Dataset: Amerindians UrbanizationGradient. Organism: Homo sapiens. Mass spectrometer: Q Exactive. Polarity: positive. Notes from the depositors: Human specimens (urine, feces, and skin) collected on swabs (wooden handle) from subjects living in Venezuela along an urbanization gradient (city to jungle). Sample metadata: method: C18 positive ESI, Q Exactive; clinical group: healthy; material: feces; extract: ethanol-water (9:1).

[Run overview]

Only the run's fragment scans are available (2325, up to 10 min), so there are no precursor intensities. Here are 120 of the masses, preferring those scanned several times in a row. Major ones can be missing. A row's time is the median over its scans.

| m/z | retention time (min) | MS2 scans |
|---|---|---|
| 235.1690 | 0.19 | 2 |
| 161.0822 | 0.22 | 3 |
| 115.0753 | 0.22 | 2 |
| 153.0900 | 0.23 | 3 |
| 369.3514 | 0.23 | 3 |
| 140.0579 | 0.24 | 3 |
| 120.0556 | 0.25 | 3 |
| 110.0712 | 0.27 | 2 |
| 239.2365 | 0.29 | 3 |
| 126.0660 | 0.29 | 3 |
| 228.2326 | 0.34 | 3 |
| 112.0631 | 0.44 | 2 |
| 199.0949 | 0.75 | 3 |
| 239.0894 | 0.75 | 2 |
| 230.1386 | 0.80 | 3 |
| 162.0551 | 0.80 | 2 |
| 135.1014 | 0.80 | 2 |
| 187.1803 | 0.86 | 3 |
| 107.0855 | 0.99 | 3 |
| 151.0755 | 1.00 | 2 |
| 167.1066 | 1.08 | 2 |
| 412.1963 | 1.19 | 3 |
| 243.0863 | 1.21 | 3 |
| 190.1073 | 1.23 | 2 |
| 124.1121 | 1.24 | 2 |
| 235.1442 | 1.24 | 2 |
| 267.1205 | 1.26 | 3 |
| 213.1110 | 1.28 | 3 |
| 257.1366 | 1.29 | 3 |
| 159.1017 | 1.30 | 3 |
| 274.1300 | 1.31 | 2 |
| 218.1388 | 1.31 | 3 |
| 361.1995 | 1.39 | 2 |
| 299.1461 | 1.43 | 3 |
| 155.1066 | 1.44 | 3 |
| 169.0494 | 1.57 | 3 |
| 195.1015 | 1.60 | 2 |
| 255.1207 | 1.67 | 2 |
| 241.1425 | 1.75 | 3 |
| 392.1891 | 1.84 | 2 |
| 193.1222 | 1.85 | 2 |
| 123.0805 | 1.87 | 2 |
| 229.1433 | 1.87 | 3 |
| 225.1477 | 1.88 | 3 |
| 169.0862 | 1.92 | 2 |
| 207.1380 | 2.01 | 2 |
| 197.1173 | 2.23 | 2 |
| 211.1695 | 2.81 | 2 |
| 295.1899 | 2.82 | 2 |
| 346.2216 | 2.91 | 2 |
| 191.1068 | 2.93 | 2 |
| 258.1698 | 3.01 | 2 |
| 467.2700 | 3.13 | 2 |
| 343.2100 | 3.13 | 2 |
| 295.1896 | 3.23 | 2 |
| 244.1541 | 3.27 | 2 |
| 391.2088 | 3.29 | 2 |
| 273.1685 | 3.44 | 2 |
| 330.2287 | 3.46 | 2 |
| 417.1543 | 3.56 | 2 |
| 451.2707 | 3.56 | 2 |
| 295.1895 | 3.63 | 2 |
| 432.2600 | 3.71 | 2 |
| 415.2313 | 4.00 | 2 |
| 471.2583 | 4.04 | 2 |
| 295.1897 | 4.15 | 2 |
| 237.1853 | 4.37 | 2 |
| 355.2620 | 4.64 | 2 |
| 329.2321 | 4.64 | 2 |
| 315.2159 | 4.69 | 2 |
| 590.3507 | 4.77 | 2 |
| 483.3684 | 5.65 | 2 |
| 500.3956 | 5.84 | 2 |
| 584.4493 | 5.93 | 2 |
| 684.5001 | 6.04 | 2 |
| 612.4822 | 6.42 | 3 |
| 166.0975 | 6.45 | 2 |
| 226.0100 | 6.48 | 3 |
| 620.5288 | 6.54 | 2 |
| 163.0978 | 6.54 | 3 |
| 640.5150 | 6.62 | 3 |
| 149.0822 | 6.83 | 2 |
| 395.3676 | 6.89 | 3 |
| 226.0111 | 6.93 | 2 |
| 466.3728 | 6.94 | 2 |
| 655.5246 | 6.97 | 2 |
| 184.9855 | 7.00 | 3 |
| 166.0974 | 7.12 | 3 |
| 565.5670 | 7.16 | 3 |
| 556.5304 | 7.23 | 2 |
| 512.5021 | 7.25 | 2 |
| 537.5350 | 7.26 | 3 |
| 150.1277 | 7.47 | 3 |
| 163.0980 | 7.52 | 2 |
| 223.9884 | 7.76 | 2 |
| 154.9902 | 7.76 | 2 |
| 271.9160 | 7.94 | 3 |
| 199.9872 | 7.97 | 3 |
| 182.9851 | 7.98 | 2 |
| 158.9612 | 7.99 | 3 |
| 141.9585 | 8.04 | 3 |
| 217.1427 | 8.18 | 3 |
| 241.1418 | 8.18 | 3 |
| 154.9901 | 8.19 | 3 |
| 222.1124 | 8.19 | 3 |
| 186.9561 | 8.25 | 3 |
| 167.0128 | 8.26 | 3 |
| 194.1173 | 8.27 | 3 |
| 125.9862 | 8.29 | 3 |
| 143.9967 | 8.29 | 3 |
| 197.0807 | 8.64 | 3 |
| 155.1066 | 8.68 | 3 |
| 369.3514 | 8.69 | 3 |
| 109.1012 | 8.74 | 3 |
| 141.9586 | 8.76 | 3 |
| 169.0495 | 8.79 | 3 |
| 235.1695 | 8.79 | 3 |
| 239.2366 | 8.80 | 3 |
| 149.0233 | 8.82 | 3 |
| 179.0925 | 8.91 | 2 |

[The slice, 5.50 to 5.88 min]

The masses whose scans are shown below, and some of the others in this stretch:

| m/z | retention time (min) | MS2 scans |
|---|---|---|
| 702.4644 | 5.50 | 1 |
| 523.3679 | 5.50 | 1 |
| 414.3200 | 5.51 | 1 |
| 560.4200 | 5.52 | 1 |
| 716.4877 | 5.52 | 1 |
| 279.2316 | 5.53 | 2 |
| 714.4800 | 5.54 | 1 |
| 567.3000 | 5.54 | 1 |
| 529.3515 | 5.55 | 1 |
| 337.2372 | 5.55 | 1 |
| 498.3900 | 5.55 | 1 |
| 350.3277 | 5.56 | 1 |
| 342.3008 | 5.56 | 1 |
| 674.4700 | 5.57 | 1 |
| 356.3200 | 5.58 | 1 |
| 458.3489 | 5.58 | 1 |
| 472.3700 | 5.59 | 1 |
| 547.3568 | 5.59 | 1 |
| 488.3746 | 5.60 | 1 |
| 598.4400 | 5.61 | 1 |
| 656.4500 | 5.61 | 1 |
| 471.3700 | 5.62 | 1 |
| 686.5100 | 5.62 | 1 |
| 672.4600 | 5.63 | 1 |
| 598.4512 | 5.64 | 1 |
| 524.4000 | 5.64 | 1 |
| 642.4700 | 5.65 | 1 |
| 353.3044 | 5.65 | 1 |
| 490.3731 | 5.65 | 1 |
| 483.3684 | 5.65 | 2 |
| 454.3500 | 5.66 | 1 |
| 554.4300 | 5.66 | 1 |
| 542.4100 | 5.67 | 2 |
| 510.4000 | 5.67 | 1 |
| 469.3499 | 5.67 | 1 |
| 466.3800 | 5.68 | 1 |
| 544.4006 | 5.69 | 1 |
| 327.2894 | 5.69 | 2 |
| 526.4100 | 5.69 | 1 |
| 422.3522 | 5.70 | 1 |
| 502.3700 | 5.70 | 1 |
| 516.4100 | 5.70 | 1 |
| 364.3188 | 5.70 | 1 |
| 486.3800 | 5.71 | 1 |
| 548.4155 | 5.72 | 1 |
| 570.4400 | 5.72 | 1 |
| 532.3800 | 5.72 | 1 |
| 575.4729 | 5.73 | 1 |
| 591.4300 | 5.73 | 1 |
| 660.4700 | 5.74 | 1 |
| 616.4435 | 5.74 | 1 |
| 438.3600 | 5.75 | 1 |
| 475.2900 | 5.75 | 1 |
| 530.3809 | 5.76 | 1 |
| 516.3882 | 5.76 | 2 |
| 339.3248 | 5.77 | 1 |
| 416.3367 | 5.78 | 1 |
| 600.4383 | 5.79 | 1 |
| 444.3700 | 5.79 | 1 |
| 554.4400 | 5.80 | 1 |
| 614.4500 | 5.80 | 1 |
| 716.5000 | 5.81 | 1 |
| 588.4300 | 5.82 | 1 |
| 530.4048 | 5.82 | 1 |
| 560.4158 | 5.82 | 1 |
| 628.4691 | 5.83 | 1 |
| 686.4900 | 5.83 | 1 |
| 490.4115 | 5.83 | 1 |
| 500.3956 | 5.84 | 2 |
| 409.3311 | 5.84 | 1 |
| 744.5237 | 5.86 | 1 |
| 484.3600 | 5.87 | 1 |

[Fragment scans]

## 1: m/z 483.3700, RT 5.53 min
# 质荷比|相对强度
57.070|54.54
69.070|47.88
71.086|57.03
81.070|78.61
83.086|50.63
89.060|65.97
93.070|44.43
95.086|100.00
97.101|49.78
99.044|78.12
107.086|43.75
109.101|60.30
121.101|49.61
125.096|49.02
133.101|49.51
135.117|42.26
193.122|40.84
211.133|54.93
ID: Tentative composition C28H51O6+. Another ion of the same compound would help confirm this. Estimated probability 0.56.
Peak assignments: 57.070 C4H9+ | 69.070 C5H9+ | 71.086 C5H11+ | 81.070 C6H9+ | 83.086 C6H11+ | 93.070 C7H9+ | 95.086 C7H11+ | 97.101 C7H13+ | 99.044 C5H7O2+ | 107.086 C8H11+ | 109.101 C8H13+ | 135.117 C10H15+ | 193.122 C12H17O2+ | 211.133 C12H19O3+

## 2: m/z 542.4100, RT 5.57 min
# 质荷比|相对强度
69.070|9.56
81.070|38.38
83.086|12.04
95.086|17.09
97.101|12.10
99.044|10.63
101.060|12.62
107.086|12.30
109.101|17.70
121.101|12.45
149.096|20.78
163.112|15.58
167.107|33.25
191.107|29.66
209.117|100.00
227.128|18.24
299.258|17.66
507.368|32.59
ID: Small ions: 109.101 C8H13+, 107.086 C8H11+, 101.060 C5H9O2+, 99.044 C5H7O2+, 97.101 C7H13+, 95.086 C7H11+, 83.086 C6H11+, 81.070 C6H9+, 69.070 C5H9+. Candidate ion formulas, none certain: C27H62NO5P2+, score 0.43.

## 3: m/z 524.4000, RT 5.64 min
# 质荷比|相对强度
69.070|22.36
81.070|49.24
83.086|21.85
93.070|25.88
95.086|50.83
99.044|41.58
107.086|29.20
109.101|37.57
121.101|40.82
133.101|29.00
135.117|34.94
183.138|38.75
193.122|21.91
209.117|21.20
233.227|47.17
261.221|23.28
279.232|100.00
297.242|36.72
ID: Small ions: 135.117 C10H15+, 109.101 C8H13+, 107.086 C8H11+, 99.044 C5H7O2+, 95.086 C7H11+, 93.070 C7H9+, 83.086 C6H11+, 81.070 C6H9+, 69.070 C5H9+.

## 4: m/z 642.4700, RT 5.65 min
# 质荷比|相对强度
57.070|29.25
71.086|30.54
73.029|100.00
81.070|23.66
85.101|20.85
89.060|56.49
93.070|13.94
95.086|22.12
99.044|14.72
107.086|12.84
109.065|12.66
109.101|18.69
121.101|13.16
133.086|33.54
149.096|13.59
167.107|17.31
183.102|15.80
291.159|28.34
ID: Small ions: 109.101 C8H13+, 109.065 C7H9O+, 107.086 C8H11+, 99.044 C5H7O2+, 95.086 C7H11+, 93.070 C7H9+, 89.060 C4H9O2+, 85.101 C6H13+, 81.070 C6H9+, 73.029 C3H5O2+, 71.086 C5H11+, 57.070 C4H9+.

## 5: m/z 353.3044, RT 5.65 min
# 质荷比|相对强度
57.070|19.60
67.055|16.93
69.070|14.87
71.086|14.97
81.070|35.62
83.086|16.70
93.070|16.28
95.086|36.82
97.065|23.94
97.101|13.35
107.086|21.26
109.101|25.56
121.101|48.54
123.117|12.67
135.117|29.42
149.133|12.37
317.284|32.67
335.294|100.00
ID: Ion formula C22H41O3+; adduct and structure open. Estimated probability 0.99.
Peak assignments: 57.070 C4H9+ | 67.055 C5H7+ | 69.070 C5H9+ | 71.086 C5H11+ | 81.070 C6H9+ | 83.086 C6H11+ | 93.070 C7H9+ | 95.086 C7H11+ | 97.065 C6H9O+ | 97.101 C7H13+ | 107.086 C8H11+ | 109.101 C8H13+ | 123.117 C9H15+ | 135.117 C10H15+ | 149.133 C11H17+ | 317.284 C22H37O+ loss of 2 H2O | 335.294 C22H39O2+ loss of H2O

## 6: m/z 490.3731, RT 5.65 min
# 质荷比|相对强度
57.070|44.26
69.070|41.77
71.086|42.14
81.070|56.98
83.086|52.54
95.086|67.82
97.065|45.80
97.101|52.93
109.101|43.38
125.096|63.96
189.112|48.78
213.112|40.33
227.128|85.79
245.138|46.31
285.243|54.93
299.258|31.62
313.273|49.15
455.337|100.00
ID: [M+NH4]+ of C26H48O7; a weak lead is CCCCCCCCCCCC(=O)OC(CO)COC(=O)CCCCCCCC(=O)OCC or something close to it. Estimated probability 0.52. Class: Glycerolipids.
Peak assignments: 57.070 C4H9+ | 69.070 C5H9+ | 71.086 C5H11+ | 81.070 C6H9+ | 83.086 C6H11+ | 95.086 C7H11+ | 97.065 C6H9O+ | 97.101 C7H13+ | 109.101 C8H13+ | 189.112 C9H17O4+ | 213.112 C11H17O4+ | 227.128 C12H19O4+ | 245.138 C12H21O5+ | 285.243 C17H33O3+ | 299.258 C18H35O3+ | 313.273 C19H37O3+ | 455.337 C26H47O6+ loss of H2O + NH3

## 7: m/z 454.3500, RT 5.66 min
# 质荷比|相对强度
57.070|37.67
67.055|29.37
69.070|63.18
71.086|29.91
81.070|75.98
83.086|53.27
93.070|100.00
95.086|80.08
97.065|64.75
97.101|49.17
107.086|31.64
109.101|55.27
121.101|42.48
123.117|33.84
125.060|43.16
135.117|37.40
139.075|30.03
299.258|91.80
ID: Tentative composition C24H49NNaO5+. Another ion of the same compound would help confirm this. Estimated probability 0.75.
Peak assignments: 57.070 C4H9+ | 67.055 C5H7+ | 69.070 C5H9+ | 71.086 C5H11+ | 81.070 C6H9+ | 83.086 C6H11+ | 93.070 C7H9+ | 95.086 C7H11+ | 97.065 C6H9O+ | 97.101 C7H13+ | 107.086 C8H11+ | 109.101 C8H13+ | 123.117 C9H15+ | 125.060 C7H9O2+ | 135.117 C10H15+ | 139.075 C8H11O2+ | 299.258 C18H35O3+

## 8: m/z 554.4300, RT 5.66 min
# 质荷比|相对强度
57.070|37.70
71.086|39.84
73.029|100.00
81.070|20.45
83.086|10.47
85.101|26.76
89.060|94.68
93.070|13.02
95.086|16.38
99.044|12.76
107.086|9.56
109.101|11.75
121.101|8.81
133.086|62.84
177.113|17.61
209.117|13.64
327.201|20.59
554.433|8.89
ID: Small ions: 109.101 C8H13+, 107.086 C8H11+, 99.044 C5H7O2+, 95.086 C7H11+, 93.070 C7H9+, 89.060 C4H9O2+, 85.101 C6H13+, 83.086 C6H11+, 81.070 C6H9+, 73.029 C3H5O2+, 71.086 C5H11+, 57.070 C4H9+.

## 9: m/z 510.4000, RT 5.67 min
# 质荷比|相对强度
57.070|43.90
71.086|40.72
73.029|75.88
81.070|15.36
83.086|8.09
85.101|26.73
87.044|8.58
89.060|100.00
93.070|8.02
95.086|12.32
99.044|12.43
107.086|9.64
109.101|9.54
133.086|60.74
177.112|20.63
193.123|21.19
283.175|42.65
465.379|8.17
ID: Likely formula C26H52O8 ([M+NH4]+, ion C26H56NO8+). Estimated probability 0.90.
Candidates for C26H52O8 [M+NH4]+, with the chance of each: CCCCCCCCCCCCCC(=O)OCCOCCOCCOCCOCCOCCO (0.35) | CCCCCCCCCCCCCOCCOCCOCCOCCOCCOCCC(=O)O (0.06) | not listed (0.59)
Peak assignments: 57.070 C4H9+ | 71.086 C5H11+ | 73.029 C3H5O2+ | 81.070 C6H9+ | 83.086 C6H11+ | 85.101 C6H13+ | 87.044 C4H7O2+ | 89.060 C4H9O2+ | 93.070 C7H9+ | 95.086 C7H11+ | 99.044 C5H7O2+ | 107.086 C8H11+ | 109.101 C8H13+ | 177.112 C8H17O4+ | 193.123 C12H17O2+ | 283.175 C12H27O7+ | 465.379 C25H53O7+ loss of CH3NO

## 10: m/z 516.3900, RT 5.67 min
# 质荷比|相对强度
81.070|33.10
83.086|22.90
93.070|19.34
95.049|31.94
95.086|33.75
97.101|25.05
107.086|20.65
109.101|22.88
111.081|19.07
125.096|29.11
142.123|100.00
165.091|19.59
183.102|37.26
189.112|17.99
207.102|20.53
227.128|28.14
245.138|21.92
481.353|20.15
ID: Tentative composition C28H54NO7+. Estimated probability 0.81.
Peak assignments: 81.070 C6H9+ | 83.086 C6H11+ | 93.070 C7H9+ | 95.049 C6H7O+ | 95.086 C7H11+ | 97.101 C7H13+ | 107.086 C8H11+ | 109.101 C8H13+ | 111.081 C7H11O+ | 165.091 C10H13O2+ | 183.102 C10H15O3+ | 189.112 C9H17O4+ | 207.102 C12H15O3+ | 227.128 C12H19O4+ | 245.138 C12H21O5+ | 481.353 C28H49O6+ loss of H2O + NH3

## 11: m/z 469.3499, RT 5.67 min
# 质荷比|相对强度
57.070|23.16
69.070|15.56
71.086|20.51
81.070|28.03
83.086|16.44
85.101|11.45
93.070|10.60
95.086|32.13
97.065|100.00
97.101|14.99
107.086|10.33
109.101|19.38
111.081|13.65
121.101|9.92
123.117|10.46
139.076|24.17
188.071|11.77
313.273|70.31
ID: Tentative composition C27H49O6+. This scan alone may not settle the call. Estimated probability 0.69.
Peak assignments: 57.070 C4H9+ | 69.070 C5H9+ | 71.086 C5H11+ | 81.070 C6H9+ | 83.086 C6H11+ | 85.101 C6H13+ | 93.070 C7H9+ | 95.086 C7H11+ | 97.065 C6H9O+ | 97.101 C7H13+ | 107.086 C8H11+ | 109.101 C8H13+ | 111.081 C7H11O+ | 123.117 C9H15+ | 139.076 C8H11O2+ | 313.273 C19H37O3+

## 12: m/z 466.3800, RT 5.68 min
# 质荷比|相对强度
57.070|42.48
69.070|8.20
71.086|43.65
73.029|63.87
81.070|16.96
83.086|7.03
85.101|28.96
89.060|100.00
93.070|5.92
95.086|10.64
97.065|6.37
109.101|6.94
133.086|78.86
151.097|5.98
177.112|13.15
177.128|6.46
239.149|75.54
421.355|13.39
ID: Small ions: 109.101 C8H13+, 95.086 C7H11+, 93.070 C7H9+, 89.060 C4H9O2+, 85.101 C6H13+, 83.086 C6H11+, 81.070 C6H9+, 73.029 C3H5O2+, 71.086 C5H11+, 69.070 C5H9+, 57.070 C4H9+.

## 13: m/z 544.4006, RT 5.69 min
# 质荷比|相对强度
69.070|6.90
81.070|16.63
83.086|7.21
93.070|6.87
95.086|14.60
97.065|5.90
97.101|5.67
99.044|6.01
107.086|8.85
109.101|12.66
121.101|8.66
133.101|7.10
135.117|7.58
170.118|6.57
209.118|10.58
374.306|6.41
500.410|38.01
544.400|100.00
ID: Tentative composition C31H55NNaO5+. Another ion of the same compound would help confirm this. Estimated probability 0.63.
Peak assignments: 69.070 C5H9+ | 81.070 C6H9+ | 83.086 C6H11+ | 93.070 C7H9+ | 95.086 C7H11+ | 97.065 C6H9O+ | 97.101 C7H13+ | 99.044 C5H7O2+ | 107.086 C8H11+ | 109.101 C8H13+ | 135.117 C10H15+ | 170.118 C9H16NO2+ | 209.118 C12H17O3+ | 374.306 C24H40NO2+ | 500.410 C30H55NNaO3+ loss of CO2 | 544.400 C31H55NNaO5+ (precursor)

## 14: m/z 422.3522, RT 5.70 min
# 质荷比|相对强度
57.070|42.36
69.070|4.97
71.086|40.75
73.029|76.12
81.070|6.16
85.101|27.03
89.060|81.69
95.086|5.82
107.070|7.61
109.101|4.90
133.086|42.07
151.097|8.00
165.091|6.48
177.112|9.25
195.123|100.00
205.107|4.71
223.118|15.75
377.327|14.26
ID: Small ions: 107.070 C4H11O3+, 95.086 C7H11+, 89.060 C4H9O2+, 85.101 C6H13+, 81.070 C6H9+, 73.029 C3H5O2+, 71.086 C5H11+, 57.070 C4H9+.

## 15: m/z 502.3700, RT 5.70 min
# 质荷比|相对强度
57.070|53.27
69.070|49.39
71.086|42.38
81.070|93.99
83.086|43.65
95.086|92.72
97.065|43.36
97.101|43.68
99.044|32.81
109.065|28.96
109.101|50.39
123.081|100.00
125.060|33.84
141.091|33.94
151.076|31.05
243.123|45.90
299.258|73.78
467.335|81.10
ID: Mass differences fit H2O + NH3 to 467.335. Small ions: 109.101 C8H13+, 109.065 C7H9O+, 99.044 C5H7O2+, 97.101 C7H13+, 97.065 C6H9O+, 95.086 C7H11+, 83.086 C6H11+, 81.070 C6H9+, 71.086 C5H11+, 69.070 C5H9+, 57.070 C4H9+.

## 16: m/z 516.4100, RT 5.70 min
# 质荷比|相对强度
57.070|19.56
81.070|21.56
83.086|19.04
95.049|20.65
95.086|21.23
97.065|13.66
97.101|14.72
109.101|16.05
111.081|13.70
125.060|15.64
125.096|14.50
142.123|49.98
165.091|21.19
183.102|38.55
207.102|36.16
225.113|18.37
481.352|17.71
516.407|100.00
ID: Small ions: 142.123 C8H16NO+, 125.060 C7H9O2+, 111.081 C7H11O+, 109.101 C8H13+, 97.101 C7H13+, 97.065 C6H9O+, 95.086 C7H11+, 95.049 C6H7O+, 83.086 C6H11+, 81.070 C6H9+, 57.070 C4H9+.

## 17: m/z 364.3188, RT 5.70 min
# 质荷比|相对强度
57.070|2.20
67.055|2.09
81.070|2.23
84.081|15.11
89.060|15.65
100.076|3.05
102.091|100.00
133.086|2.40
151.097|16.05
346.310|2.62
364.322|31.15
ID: Tentative composition C23H42NO2+. Estimated probability 0.78.
Peak assignments: 84.081 C5H10N+ | 102.091 C5H12NO+ | 364.322 C23H42NO2+ (precursor)

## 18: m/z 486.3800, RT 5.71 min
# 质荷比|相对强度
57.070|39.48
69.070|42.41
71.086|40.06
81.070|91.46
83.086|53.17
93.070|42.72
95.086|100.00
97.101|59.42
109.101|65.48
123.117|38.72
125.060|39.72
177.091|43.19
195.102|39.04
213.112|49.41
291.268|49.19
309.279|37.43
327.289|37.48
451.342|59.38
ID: Tentative composition C27H52NO6+. Estimated probability 0.59.
Peak assignments: 57.070 C4H9+ | 69.070 C5H9+ | 71.086 C5H11+ | 81.070 C6H9+ | 83.086 C6H11+ | 93.070 C7H9+ | 95.086 C7H11+ | 97.101 C7H13+ | 109.101 C8H13+ | 123.117 C9H15+ | 125.060 C7H9O2+ | 177.091 C11H13O2+ | 195.102 C11H15O3+ | 213.112 C11H17O4+ | 291.268 C20H35O+ | 309.279 C20H37O2+ | 327.289 C20H39O3+ | 451.342 C27H47O5+ loss of H2O + NH3

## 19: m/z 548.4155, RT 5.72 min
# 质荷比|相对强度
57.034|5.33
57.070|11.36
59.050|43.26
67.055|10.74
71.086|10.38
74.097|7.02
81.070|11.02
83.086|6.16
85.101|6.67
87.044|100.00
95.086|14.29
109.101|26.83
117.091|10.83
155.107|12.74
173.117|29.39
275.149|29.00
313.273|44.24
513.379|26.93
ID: Mass differences fit H2O + NH3 to 513.379. Candidate ion formulas, none certain: C29H58NO8+, score 0.66. If C29H58NO8+: assigned product ions: 513.379 C29H53O7+, 313.273 C19H37O3+, 275.149 C13H23O6+, 173.117 C9H17O3+, 155.107 C9H15O2+, 117.091 C6H13O2+, 109.101 C8H13+, 95.086 C7H11+, 87.044 C4H7O2+, 85.101 C6H13+, 83.086 C6H11+, 81.070 C6H9+, 71.086 C5H11+, 67.055 C5H7+, 59.050 C3H7O+, 57.070 C4H9+, 57.034 C3H5O+.

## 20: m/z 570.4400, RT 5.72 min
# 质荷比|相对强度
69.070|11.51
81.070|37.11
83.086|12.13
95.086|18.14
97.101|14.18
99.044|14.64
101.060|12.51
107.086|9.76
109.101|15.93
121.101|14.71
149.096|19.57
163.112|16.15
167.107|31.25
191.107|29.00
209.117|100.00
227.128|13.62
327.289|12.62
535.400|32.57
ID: Small ions: 163.112 C11H15O+, 109.101 C8H13+, 107.086 C8H11+, 101.060 C5H9O2+, 99.044 C5H7O2+, 97.101 C7H13+, 95.086 C7H11+, 83.086 C6H11+, 81.070 C6H9+, 69.070 C5H9+.

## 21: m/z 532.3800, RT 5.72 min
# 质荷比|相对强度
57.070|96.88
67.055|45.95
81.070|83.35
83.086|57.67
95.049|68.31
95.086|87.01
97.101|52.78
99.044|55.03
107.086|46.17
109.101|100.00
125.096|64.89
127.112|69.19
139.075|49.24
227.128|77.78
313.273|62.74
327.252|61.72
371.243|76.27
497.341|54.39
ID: Tentative composition C32H52NO5+. The selected precursor is its M+2 isotope peak. Estimated probability 0.57.

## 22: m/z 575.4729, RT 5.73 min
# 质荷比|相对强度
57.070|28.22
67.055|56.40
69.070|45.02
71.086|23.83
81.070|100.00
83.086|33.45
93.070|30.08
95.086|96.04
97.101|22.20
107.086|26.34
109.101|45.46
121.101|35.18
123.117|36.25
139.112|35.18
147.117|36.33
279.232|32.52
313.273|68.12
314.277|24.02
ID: Small ions: 147.117 C11H15+, 123.117 C9H15+, 109.101 C8H13+, 107.086 C8H11+, 97.101 C7H13+, 95.086 C7H11+, 93.070 C7H9+, 83.086 C6H11+, 81.070 C6H9+, 71.086 C5H11+, 69.070 C5H9+, 67.055 C5H7+, 57.070 C4H9+. Candidate ion formulas, none certain: C30H63N4O6+, score 0.20.

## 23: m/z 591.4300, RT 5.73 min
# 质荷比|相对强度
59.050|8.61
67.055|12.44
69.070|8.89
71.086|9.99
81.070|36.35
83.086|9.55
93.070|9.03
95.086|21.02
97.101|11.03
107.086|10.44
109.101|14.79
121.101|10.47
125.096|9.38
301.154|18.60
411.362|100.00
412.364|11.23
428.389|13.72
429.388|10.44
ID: Likely formula C35H58O7 ([M+H]+, ion C35H59O7+). Estimated probability 0.74.
Candidates for C35H58O7 [M+H]+, with the chance of each: CCC(CCC(C)C1CCC2C3C(=O)C=C4CC(OC5OC(CO)C(O)C(O)C5O)CCC4(C)C3CCC12C)C(C)C (0.26) | not listed (0.74)
Peak assignments: 59.050 C3H7O+ | 67.055 C5H7+ | 69.070 C5H9+ | 71.086 C5H11+ | 81.070 C6H9+ | 83.086 C6H11+ | 93.070 C7H9+ | 95.086 C7H11+ | 97.101 C7H13+ | 107.086 C8H11+ | 109.101 C8H13+ | 411.362 C29H47O+

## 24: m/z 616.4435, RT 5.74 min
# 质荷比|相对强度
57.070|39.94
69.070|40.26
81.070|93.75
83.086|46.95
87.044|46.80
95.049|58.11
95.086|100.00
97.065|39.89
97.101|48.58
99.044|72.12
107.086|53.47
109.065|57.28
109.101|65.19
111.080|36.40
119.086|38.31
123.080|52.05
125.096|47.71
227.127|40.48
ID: Small ions: 119.086 C9H11+, 109.101 C8H13+, 107.086 C8H11+, 97.101 C7H13+, 97.065 C6H9O+, 95.086 C7H11+, 87.044 C4H7O2+, 83.086 C6H11+, 81.070 C6H9+, 69.070 C5H9+, 57.070 C4H9+. Candidate ion formulas, none certain: C33H62NO9+, score 0.32.

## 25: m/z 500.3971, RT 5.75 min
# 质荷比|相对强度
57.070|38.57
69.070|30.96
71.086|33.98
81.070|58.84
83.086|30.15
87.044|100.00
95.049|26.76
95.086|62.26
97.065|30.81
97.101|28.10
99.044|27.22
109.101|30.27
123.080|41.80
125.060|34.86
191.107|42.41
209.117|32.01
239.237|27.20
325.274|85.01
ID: Tentative composition C28H54NO6+. Estimated probability 0.59.
Peak assignments: 57.070 C4H9+ | 69.070 C5H9+ | 71.086 C5H11+ | 81.070 C6H9+ | 83.086 C6H11+ | 87.044 C4H7O2+ | 95.049 C6H7O+ | 95.086 C7H11+ | 97.065 C6H9O+ | 97.101 C7H13+ | 99.044 C5H7O2+ | 109.101 C8H13+ | 125.060 C7H9O2+ | 191.107 C12H15O2+ | 209.117 C12H17O3+ | 239.237 C16H31O+ | 325.274 C20H37O3+

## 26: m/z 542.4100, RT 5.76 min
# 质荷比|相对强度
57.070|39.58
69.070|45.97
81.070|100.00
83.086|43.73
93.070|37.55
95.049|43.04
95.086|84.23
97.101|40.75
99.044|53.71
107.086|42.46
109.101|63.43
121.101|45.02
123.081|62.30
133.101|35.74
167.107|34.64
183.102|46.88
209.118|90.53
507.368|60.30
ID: Candidate ion formulas, none certain: C27H62NO5P2+, score 0.52. If C27H62NO5P2+: fragments: 167.107 C10H15O2+, 109.101 C8H13+, 107.086 C8H11+, 99.044 C5H7O2+, 97.101 C7H13+, 95.086 C7H11+, 95.049 C6H7O+, 93.070 C7H9+, 83.086 C6H11+, 81.070 C6H9+, 69.070 C5H9+, 57.070 C4H9+.

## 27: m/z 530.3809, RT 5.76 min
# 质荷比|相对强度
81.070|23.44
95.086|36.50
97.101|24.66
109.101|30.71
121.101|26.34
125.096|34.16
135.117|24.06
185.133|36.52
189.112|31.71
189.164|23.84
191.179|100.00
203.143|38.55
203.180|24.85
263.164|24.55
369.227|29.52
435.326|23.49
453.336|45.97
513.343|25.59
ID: Likely formula C32H48O5 ([M+NH4]+, ion C32H52NO5+). Estimated probability 0.94.
Peak assignments: 81.070 C6H9+ | 95.086 C7H11+ | 97.101 C7H13+ | 109.101 C8H13+ | 135.117 C10H15+ | 185.133 C14H17+ | 189.112 C9H17O4+ | 189.164 C14H21+ | 191.179 C14H23+ | 203.143 C14H19O+ | 203.180 C15H23+ | 263.164 C16H23O3+ | 435.326 C30H43O2+ | 453.336 C30H45O3+ loss of C2H7NO2

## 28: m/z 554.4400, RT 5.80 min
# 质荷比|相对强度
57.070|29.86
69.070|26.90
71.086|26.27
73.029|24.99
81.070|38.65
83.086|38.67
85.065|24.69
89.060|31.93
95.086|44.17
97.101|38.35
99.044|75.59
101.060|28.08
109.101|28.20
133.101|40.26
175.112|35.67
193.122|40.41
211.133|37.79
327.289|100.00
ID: Likely formula C32H56O6 ([M+NH4]+, ion C32H60NO6+). This scan alone may not settle the call. Estimated probability 0.83.
Peak assignments: 57.070 C4H9+ | 69.070 C5H9+ | 71.086 C5H11+ | 73.029 C3H5O2+ | 81.070 C6H9+ | 83.086 C6H11+ | 85.065 C5H9O+ | 95.086 C7H11+ | 97.101 C7H13+ | 99.044 C5H7O2+ | 101.060 C5H9O2+ | 109.101 C8H13+ | 175.112 C12H15O+ | 193.122 C12H17O2+ | 211.133 C12H19O3+ | 327.289 C20H39O3+

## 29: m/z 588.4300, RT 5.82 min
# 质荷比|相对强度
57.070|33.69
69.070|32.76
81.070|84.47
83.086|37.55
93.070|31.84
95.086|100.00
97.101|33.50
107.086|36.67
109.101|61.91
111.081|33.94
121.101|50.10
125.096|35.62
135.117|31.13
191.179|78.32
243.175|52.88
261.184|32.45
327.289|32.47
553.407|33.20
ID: Candidate ion formulas, none certain: C32H62NO6S+, score 0.66. If C32H62NO6S+: assigned product ions: 327.289 C20H39O3+, 261.184 C17H25O2+, 243.175 C17H23O+, 191.179 C14H23+, 135.117 C10H15+, 111.081 C7H11O+, 109.101 C8H13+, 107.086 C8H11+, 97.101 C7H13+, 95.086 C7H11+, 93.070 C7H9+, 83.086 C6H11+, 81.070 C6H9+, 69.070 C5H9+, 57.070 C4H9+.

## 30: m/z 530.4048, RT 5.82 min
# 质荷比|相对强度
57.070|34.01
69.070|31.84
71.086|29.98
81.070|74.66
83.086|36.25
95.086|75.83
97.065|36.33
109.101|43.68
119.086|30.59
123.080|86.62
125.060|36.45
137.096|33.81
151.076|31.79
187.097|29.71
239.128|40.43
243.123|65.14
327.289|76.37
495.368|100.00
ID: Likely formula C29H52O7 ([M+NH4]+, ion C29H56NO7+). Estimated probability 0.99.
Peak assignments: 57.070 C4H9+ | 69.070 C5H9+ | 71.086 C5H11+ | 81.070 C6H9+ | 83.086 C6H11+ | 95.086 C7H11+ | 97.065 C6H9O+ | 109.101 C8H13+ | 119.086 C9H11+ | 125.060 C7H9O2+ | 137.096 C9H13O+ | 151.076 C9H11O2+ | 187.097 C9H15O4+ | 239.128 C13H19O4+ | 243.123 C12H19O5+ | 327.289 C20H39O3+ | 495.368 C29H51O6+ loss of H2O + NH3

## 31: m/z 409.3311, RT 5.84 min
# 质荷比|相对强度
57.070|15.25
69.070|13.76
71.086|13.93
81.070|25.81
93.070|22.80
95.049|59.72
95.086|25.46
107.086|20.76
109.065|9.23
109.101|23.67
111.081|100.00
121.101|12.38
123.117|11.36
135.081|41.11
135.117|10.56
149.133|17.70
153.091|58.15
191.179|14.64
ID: Ion formula C25H45O4+; adduct and structure open. Estimated probability 0.95.
Peak assignments: 57.070 C4H9+ | 69.070 C5H9+ | 71.086 C5H11+ | 81.070 C6H9+ | 93.070 C7H9+ | 95.049 C6H7O+ | 95.086 C7H11+ | 107.086 C8H11+ | 109.065 C7H9O+ | 109.101 C8H13+ | 111.081 C7H11O+ | 123.117 C9H15+ | 135.117 C10H15+ | 149.133 C11H17+ | 153.091 C9H13O2+ | 191.179 C14H23+

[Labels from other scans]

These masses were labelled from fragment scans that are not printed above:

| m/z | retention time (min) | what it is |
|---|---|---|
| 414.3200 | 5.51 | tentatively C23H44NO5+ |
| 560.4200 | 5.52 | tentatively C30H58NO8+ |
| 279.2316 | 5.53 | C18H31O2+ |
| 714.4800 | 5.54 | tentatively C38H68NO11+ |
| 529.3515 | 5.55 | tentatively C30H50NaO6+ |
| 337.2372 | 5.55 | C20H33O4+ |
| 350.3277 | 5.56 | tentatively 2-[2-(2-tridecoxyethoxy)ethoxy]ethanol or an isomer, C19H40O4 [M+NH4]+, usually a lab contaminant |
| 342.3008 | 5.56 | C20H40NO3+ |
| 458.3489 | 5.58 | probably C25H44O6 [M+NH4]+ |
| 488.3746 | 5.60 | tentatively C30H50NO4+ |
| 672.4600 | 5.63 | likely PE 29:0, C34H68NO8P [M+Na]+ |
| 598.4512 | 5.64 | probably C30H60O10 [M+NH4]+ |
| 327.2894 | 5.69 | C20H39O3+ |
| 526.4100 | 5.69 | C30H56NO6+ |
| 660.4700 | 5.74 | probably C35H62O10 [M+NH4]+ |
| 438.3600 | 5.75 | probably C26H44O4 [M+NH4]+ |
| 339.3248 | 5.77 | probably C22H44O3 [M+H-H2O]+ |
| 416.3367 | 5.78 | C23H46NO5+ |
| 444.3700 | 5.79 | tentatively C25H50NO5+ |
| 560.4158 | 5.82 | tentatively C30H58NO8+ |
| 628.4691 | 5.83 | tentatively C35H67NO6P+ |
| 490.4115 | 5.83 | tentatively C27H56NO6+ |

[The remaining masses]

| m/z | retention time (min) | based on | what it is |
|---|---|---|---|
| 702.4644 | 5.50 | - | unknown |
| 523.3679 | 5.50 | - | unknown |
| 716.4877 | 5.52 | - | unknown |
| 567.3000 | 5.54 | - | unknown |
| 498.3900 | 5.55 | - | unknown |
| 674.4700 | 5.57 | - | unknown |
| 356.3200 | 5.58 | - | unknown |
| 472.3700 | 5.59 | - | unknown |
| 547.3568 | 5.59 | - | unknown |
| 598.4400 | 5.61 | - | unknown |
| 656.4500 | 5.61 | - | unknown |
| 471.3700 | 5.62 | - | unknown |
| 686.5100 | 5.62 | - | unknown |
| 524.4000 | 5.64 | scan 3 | unknown |
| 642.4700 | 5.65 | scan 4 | unknown |
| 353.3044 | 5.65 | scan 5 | C22H41O3+ |
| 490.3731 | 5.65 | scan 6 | tentatively CCCCCCCCCCCC(=O)OC(CO)COC(=O)CCCCCCCC(=O)OCC or an isomer, C26H48O7 [M+NH4]+ |
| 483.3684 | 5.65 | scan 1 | tentatively C28H51O6+ |
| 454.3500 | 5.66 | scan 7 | tentatively C24H49NNaO5+ |
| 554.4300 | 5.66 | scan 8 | unknown |
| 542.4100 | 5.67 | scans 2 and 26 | unknown |
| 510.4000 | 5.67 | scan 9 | probably C26H52O8 [M+NH4]+ |
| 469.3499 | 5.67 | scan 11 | tentatively C27H49O6+ |
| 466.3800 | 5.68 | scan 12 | unknown |
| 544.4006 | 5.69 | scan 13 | tentatively C31H55NNaO5+ |
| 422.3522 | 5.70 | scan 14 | unknown |
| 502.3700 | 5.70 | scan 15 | unknown |
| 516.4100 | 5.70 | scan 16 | unknown |
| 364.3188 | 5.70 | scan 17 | tentatively C23H42NO2+ |
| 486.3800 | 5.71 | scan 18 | tentatively C27H52NO6+ |
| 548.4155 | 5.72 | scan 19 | unknown |
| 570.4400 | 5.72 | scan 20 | unknown |
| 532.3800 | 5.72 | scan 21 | perhaps an isotope peak of C32H52NO5+ |
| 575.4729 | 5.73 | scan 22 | unknown |
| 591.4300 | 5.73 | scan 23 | probably C35H58O7 [M+H]+ |
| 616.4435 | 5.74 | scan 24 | unknown |
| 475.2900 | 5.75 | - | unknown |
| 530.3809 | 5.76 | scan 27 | probably C32H48O5 [M+NH4]+ |
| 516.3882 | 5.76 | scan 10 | tentatively C28H54NO7+ |
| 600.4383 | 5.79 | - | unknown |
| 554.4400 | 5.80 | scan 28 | probably C32H56O6 [M+NH4]+ |
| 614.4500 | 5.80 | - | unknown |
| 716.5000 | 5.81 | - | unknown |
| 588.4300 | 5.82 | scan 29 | unknown |
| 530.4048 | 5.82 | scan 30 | probably C29H52O7 [M+NH4]+ |
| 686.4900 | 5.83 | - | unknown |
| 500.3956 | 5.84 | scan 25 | tentatively C28H54NO6+ |
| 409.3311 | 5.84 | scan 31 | C25H45O4+ |
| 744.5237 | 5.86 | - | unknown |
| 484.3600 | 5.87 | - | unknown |